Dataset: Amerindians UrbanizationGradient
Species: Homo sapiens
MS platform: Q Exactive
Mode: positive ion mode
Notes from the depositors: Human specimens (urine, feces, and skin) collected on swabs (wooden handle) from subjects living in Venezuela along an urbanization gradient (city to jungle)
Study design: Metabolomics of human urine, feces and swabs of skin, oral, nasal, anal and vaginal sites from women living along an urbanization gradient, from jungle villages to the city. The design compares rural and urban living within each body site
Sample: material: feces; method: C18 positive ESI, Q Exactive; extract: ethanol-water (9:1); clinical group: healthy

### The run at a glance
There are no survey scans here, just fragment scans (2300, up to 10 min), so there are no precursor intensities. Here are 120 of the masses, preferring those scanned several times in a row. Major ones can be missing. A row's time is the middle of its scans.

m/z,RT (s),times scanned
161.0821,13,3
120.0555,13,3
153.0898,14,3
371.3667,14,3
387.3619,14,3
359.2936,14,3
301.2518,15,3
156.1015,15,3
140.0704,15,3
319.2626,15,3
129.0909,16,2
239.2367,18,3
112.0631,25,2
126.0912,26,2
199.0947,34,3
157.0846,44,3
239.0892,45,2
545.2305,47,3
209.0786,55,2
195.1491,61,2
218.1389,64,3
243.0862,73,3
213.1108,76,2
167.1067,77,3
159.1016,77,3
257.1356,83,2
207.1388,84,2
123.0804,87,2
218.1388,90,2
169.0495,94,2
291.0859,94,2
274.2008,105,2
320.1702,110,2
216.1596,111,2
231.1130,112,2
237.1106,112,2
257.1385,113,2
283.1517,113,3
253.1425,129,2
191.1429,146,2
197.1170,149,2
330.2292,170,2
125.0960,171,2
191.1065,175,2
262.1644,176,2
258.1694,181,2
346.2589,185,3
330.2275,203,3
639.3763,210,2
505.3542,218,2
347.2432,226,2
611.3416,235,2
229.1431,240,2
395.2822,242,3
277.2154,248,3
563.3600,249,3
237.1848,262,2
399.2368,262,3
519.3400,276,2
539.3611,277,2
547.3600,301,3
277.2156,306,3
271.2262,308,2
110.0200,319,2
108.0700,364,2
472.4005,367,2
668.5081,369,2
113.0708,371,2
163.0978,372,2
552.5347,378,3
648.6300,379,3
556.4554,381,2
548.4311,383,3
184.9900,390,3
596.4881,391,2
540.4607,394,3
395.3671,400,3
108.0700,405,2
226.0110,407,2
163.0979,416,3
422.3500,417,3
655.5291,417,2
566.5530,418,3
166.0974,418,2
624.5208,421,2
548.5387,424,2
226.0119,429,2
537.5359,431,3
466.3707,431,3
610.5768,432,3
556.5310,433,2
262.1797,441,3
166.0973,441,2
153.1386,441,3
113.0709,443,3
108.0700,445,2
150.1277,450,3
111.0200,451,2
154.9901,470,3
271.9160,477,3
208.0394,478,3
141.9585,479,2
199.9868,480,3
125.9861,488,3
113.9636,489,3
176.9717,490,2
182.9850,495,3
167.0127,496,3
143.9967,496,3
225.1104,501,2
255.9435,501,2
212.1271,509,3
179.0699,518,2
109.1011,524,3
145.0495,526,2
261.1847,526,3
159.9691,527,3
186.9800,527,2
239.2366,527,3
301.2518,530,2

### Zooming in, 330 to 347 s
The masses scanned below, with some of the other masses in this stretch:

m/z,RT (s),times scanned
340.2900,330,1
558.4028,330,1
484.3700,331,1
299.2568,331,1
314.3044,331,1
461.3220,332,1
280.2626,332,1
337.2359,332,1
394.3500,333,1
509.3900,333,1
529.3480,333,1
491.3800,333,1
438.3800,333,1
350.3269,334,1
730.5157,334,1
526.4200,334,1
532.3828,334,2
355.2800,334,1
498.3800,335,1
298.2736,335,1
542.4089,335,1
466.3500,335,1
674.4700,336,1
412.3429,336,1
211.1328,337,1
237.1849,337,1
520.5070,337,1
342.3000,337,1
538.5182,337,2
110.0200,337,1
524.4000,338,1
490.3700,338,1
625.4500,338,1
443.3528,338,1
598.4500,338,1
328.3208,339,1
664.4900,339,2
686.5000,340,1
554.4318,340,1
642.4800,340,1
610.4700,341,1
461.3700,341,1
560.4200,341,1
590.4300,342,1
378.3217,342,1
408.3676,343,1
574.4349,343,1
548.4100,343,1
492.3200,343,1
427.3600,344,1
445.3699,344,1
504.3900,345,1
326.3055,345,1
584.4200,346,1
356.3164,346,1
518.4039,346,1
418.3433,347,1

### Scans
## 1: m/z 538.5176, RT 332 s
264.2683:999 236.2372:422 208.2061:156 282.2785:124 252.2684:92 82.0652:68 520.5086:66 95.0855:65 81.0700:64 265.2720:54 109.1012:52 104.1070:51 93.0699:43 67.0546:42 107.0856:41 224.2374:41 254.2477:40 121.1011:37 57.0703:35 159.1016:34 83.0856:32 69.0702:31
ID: Assigned ions: 264.2683 C18H34N+, 236.2372 C16H30N+. Fragments are those of a ceramide. Mass fits Cer 34:1;O2, C34H67NO3, as [M+H]+.

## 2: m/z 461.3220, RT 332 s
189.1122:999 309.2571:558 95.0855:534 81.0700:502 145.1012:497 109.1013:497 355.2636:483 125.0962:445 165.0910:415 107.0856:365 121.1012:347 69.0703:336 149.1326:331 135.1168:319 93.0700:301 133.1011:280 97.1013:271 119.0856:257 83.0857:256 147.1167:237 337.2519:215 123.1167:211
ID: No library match. Ranked ion formulas (unconfirmed): C23H45N2O7+, score 0.16. Low-mass fragments fit 145.1012 C11H13+, 109.1013 C8H13+, 107.0856 C8H11+, 95.0855 C7H11+, 81.0700 C6H9+.

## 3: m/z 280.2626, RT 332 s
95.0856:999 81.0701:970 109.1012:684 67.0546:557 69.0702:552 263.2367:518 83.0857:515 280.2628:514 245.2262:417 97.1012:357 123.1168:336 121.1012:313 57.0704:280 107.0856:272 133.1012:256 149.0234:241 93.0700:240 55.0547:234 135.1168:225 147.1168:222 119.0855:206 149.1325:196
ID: Fragments: 263.2367 C18H31O+, 109.1012 C8H13+, 95.0856 C7H11+, 81.0701 C6H9+, 69.0702 C5H9+, 67.0546 C5H7+. A weak lead: FA 18:2 amide, C18H33NO, [M+H]+.

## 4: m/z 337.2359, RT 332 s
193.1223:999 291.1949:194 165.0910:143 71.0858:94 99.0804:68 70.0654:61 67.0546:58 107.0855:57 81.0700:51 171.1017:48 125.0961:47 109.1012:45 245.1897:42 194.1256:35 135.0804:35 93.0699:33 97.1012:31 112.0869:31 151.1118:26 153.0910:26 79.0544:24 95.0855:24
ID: Fragments: 291.1949 C18H27O3+, 193.1223 C12H17O2+, 165.0910 C10H13O2+, 71.0858 C5H11+. A weak lead: FA 18:4;O2 ethyl ester, C20H32O4, [M+H]+.

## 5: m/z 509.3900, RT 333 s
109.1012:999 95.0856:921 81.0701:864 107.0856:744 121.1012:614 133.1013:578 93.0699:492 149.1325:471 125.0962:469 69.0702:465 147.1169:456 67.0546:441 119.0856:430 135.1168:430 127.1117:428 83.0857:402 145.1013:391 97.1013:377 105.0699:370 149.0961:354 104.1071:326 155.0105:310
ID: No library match. No formula scored well. Low-mass fragments fit 109.1012 C8H13+, 107.0856 C8H11+, 95.0856 C7H11+, 93.0699 C7H9+, 81.0701 C6H9+.

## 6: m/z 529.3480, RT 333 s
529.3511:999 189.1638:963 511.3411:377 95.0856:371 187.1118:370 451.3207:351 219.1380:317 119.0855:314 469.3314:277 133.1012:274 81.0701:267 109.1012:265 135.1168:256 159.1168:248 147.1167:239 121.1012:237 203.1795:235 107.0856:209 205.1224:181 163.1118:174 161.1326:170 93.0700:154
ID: Likely formula C30H50O6 ([M+Na]+, ion C30H50NaO6+). This scan alone may not settle the call.

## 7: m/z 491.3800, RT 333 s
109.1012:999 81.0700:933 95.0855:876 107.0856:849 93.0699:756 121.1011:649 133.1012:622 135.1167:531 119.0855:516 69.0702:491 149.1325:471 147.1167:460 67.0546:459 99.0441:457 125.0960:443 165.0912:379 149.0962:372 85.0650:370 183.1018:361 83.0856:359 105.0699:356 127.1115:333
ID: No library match. Ranked ion formulas (unconfirmed): C24H51N4O6+, score 0.20. Low-mass fragments fit 109.1012 C8H13+, 107.0856 C8H11+, 95.0855 C7H11+, 93.0699 C7H9+, 81.0700 C6H9+.

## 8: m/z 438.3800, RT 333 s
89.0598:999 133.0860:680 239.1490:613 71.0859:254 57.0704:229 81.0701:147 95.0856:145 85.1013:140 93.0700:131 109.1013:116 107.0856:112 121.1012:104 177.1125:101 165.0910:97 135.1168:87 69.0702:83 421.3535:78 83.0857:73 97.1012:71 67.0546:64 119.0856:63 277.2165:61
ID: Fragments: 239.1490 C10H23O6+, 71.0859 C5H11+. Likely formula C23H48O6 ([M+NH4]+, ion C23H52NO6+).
Possible structures for C23H48O6 [M+NH4]+ (probability): 2-[2-[2-[2-(2-tridecoxyethoxy)ethoxy]ethoxy]ethoxy]ethanol, CCCCCCCCCCCCCOCCOCCOCCOCCOCCO 0.49; none of these 0.51

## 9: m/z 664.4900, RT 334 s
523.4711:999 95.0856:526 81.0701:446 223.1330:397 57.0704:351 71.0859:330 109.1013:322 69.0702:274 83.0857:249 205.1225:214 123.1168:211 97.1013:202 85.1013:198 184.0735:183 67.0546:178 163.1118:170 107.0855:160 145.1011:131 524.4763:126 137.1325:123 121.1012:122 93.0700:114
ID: Fragment formulas: 523.4711 C33H63O4+, 223.1330 C13H19O3+, 95.0856 C7H11+, 81.0701 C6H9+. Tentative composition C35H71NO8P+. Class: Glycerophospholipids.

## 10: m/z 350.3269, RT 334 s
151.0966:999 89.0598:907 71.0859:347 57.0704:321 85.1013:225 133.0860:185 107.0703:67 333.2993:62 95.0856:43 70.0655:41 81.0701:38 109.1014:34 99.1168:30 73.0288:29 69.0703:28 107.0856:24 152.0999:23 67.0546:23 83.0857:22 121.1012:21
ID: Peaks explained: 151.0966 C6H15O4+, 85.1013 C6H13+, 71.0859 C5H11+, 57.0704 C4H9+. [M+NH4]+ of C19H40O4; a weak lead is 2-[2-(2-tridecoxyethoxy)ethoxy]ethanol, CCCCCCCCCCCCCOCCOCCOCCO or something close to it. Class: Organooxygen compounds.

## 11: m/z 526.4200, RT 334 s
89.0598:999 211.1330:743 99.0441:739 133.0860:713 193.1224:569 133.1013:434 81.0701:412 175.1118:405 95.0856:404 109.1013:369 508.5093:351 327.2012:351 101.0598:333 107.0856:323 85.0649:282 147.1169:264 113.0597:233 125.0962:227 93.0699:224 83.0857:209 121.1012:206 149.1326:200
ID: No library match. No formula scored well. Low-mass fragments fit 109.1013 C8H13+, 107.0856 C8H11+, 95.0856 C7H11+, 89.0598 C4H9O2+, 81.0701 C6H9+. Commonly read as 89.0598 (polyethylene glycol unit), though other structures fit.

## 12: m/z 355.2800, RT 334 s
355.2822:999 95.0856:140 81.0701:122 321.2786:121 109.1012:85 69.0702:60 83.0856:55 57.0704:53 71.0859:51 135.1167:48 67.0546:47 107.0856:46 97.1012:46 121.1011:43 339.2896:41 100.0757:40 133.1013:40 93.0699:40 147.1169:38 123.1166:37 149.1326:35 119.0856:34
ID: Appears at about the same time as scan 10, and together they fit one molecule, C19H40O4, as [M+NH4]+ there and [M+Na]+ here. Without that clue: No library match. No formula scored well. Low-mass fragments fit 109.1012 C8H13+, 95.0856 C7H11+, 83.0856 C6H11+, 81.0701 C6H9+, 69.0702 C5H9+.

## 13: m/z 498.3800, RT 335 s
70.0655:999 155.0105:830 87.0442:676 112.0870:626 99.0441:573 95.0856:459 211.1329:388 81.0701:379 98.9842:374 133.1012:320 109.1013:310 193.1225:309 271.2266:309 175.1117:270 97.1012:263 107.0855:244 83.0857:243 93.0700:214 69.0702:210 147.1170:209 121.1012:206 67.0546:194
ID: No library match. No formula scored well. Low-mass fragments fit 109.1013 C8H13+, 95.0856 C7H11+, 87.0442 C4H7O2+, 81.0701 C6H9+, 70.0655 C4H8N+. Commonly read as 70.0655 (proline immonium), though other structures fit.

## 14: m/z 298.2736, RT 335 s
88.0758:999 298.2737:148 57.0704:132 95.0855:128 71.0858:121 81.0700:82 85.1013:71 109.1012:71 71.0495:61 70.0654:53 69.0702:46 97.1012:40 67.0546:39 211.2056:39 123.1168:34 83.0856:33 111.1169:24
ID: Likely formula C18H35NO2 ([M+H]+, ion C18H36NO2+).
Possible structures for C18H35NO2 [M+H]+ (probability): 1-morpholin-4-yltetradecan-1-one, CCCCCCCCCCCCCC(=O)N1CCOCC1 0.36; none of these 0.64

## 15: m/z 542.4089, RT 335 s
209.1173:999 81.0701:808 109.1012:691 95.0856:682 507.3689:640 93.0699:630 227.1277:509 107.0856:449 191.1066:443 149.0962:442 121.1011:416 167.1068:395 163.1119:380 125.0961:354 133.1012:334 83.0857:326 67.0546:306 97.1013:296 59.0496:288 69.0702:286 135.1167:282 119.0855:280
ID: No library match. No formula scored well. Low-mass fragments fit 109.1012 C8H13+, 107.0856 C8H11+, 95.0856 C7H11+, 93.0699 C7H9+, 81.0701 C6H9+.

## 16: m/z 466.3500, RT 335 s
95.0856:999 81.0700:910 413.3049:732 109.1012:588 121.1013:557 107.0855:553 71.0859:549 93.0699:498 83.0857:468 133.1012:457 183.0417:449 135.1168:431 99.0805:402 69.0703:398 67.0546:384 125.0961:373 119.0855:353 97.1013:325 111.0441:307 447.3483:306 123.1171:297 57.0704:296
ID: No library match. No formula scored well. Low-mass fragments fit 109.1012 C8H13+, 107.0855 C8H11+, 95.0856 C7H11+, 81.0700 C6H9+, 71.0859 C5H11+.

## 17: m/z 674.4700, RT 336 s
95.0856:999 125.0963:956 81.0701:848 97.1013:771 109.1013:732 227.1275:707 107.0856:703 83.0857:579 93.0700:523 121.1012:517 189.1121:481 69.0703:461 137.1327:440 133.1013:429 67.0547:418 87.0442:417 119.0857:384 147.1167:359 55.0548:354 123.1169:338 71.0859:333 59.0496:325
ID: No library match. No formula scored well. Low-mass fragments fit 109.1013 C8H13+, 107.0856 C8H11+, 97.1013 C7H13+, 95.0856 C7H11+, 81.0701 C6H9+.

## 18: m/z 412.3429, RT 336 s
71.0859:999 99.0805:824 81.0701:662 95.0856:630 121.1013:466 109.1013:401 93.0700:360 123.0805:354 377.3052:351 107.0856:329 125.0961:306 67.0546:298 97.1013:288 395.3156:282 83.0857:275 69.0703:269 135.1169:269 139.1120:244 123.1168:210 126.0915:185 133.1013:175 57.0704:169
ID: Peaks explained: 99.0805 C6H11O+, 71.0859 C5H11+. A weak lead: FA 24:3;O2, C24H42O4, [M+NH4]+.

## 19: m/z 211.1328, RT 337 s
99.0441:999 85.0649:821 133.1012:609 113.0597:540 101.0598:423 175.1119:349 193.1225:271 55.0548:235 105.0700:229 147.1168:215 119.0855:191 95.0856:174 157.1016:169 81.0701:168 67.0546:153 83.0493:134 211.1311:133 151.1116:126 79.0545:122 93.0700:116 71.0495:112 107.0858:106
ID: Peaks explained: 113.0597 C6H9O2+, 99.0441 C5H7O2+, 85.0649 C5H9O+. Composition C12H19O3+; not identified further.

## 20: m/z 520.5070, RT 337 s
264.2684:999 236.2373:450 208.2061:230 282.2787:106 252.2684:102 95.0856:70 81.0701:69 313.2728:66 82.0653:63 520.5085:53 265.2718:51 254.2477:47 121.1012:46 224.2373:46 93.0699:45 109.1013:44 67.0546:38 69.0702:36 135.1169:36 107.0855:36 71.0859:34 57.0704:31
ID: Elutes with scan 1, and together they fit one molecule, C34H67NO3, as [M+H]+ there and [M+H-H2O]+ here. Peaks explained: 264.2684 C18H34N+, 236.2373 C16H30N+. Cer 34:1;O2, C34H67NO3, [M+H-H2O]+; ceramide by its class-specific fragments.

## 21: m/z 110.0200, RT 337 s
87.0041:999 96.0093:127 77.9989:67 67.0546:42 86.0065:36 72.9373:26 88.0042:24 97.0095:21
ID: Reads as inorganic or metal-containing ion. This scan alone may not settle the call.

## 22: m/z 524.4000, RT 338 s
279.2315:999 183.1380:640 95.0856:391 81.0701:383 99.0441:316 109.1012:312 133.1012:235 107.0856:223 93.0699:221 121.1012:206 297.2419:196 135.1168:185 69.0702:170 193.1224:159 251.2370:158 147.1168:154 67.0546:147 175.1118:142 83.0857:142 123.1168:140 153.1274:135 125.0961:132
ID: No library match. No formula scored well. Low-mass fragments fit 109.1012 C8H13+, 107.0856 C8H11+, 95.0856 C7H11+, 93.0699 C7H9+, 81.0701 C6H9+.

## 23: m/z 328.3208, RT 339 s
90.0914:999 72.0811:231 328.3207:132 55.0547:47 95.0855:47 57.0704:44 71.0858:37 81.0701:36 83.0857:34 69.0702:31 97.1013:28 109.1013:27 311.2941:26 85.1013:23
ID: Fragments: 90.0914 C4H12NO+, 72.0811 C4H10N+. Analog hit: Palmitoylethanolamide | CCCCCCCCCCCCCCCC(=O)NCCO | [M+H]+ | delta +28.0313 | +C2H4. 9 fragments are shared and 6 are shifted. That gives C20H41NO2 ([M+H]+). Suggests C2H4 more (chain two carbons longer, or two methyls).

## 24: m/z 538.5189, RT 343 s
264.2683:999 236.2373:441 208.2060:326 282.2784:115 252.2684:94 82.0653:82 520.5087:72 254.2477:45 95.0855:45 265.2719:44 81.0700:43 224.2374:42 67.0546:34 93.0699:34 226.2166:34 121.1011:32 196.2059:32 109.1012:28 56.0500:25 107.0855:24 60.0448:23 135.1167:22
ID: Cer 34:1;O2, C34H67NO3, [M+H]+; ceramide by its class-specific fragments.

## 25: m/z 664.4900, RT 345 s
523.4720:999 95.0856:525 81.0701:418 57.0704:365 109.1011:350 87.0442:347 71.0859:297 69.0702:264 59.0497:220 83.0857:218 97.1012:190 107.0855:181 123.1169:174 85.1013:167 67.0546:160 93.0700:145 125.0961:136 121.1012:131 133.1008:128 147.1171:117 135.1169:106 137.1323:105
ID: Assigned ions: 523.4720 C33H63O4+, 95.0856 C7H11+, 81.0701 C6H9+. Level 3: PE 30:0 | C35H70NO8P | [M+H]+.

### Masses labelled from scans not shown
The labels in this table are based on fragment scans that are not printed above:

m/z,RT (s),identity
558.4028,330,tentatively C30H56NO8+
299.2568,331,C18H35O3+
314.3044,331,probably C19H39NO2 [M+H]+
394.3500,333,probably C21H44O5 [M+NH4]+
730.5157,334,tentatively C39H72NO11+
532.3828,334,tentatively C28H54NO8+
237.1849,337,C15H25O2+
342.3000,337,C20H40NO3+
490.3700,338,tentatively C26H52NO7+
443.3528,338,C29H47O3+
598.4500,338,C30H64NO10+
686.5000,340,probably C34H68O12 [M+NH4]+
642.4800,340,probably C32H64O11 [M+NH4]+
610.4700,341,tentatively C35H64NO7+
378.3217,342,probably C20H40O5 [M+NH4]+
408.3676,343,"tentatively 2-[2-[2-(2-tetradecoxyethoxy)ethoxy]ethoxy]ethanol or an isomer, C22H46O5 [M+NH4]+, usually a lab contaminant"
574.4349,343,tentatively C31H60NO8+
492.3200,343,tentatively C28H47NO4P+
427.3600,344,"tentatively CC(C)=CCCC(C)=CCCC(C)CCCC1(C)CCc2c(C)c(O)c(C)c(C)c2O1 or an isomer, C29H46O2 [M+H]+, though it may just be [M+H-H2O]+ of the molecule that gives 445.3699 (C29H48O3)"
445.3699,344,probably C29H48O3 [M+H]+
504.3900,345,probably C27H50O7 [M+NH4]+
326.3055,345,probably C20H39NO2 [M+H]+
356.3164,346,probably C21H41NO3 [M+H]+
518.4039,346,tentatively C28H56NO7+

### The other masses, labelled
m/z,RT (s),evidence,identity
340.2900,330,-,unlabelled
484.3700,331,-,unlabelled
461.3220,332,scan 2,unlabelled
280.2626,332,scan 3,"tentatively FA 18:2 amide, C18H33NO [M+H]+"
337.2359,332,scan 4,"tentatively FA 18:4;O2 ethyl ester, C20H32O4 [M+H]+"
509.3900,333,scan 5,unlabelled
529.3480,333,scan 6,probably C30H50O6 [M+Na]+
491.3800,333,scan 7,unlabelled
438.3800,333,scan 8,probably C23H48O6 [M+NH4]+
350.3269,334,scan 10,"tentatively 2-[2-(2-tridecoxyethoxy)ethoxy]ethanol or an isomer, C19H40O4 [M+NH4]+, usually a lab contaminant"
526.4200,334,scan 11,unlabelled
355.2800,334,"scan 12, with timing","probably [M+Na]+ of the molecule that gives 350.3269 (tentatively 2-[2-(2-tridecoxyethoxy)ethoxy]ethanol or an isomer), usually a lab contaminant"
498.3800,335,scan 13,unlabelled
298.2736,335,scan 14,probably C18H35NO2 [M+H]+
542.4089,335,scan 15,unlabelled
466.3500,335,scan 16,unlabelled
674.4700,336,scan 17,unlabelled
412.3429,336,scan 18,"tentatively FA 24:3;O2, C24H42O4 [M+NH4]+"
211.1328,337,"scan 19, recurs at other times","C12H19O3+ (perhaps background, or a peak's tail)"
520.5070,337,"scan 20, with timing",probably [M+H-H2O]+ of the molecule that gives 538.5182 (Cer 34:1;O2)
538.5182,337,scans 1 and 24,"Cer 34:1;O2, C34H67NO3 [M+H]+"
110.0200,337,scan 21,probably an inorganic or metal-containing ion
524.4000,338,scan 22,unlabelled
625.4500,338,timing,probably [M+H]+ of the molecule that gives 642.4800 (C32H64O11)
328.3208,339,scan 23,probably C20H41NO2 [M+H]+
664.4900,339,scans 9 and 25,"PE 30:0, C35H70NO8P [M+H]+"
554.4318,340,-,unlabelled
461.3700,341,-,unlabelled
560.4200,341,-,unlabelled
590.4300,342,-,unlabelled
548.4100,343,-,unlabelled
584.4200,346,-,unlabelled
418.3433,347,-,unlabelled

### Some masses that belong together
- At 334 s, 2 masses probably come from one molecule, tentatively 2-[2-(2-tridecoxyethoxy)ethoxy]ethanol or an isomer (C19H40O4), usually a lab contaminant: 350.3269 [M+NH4]+ and 355.2800 [M+Na]+.
- At 337 s, 2 masses probably come from one molecule, Cer 34:1;O2 (C34H67NO3): 538.5182 [M+H]+ and 520.5070 [M+H-H2O]+.
- At 340 s, 2 masses probably come from one molecule, C32H64O11: 642.4800 [M+NH4]+ and 625.4500 [M+H]+.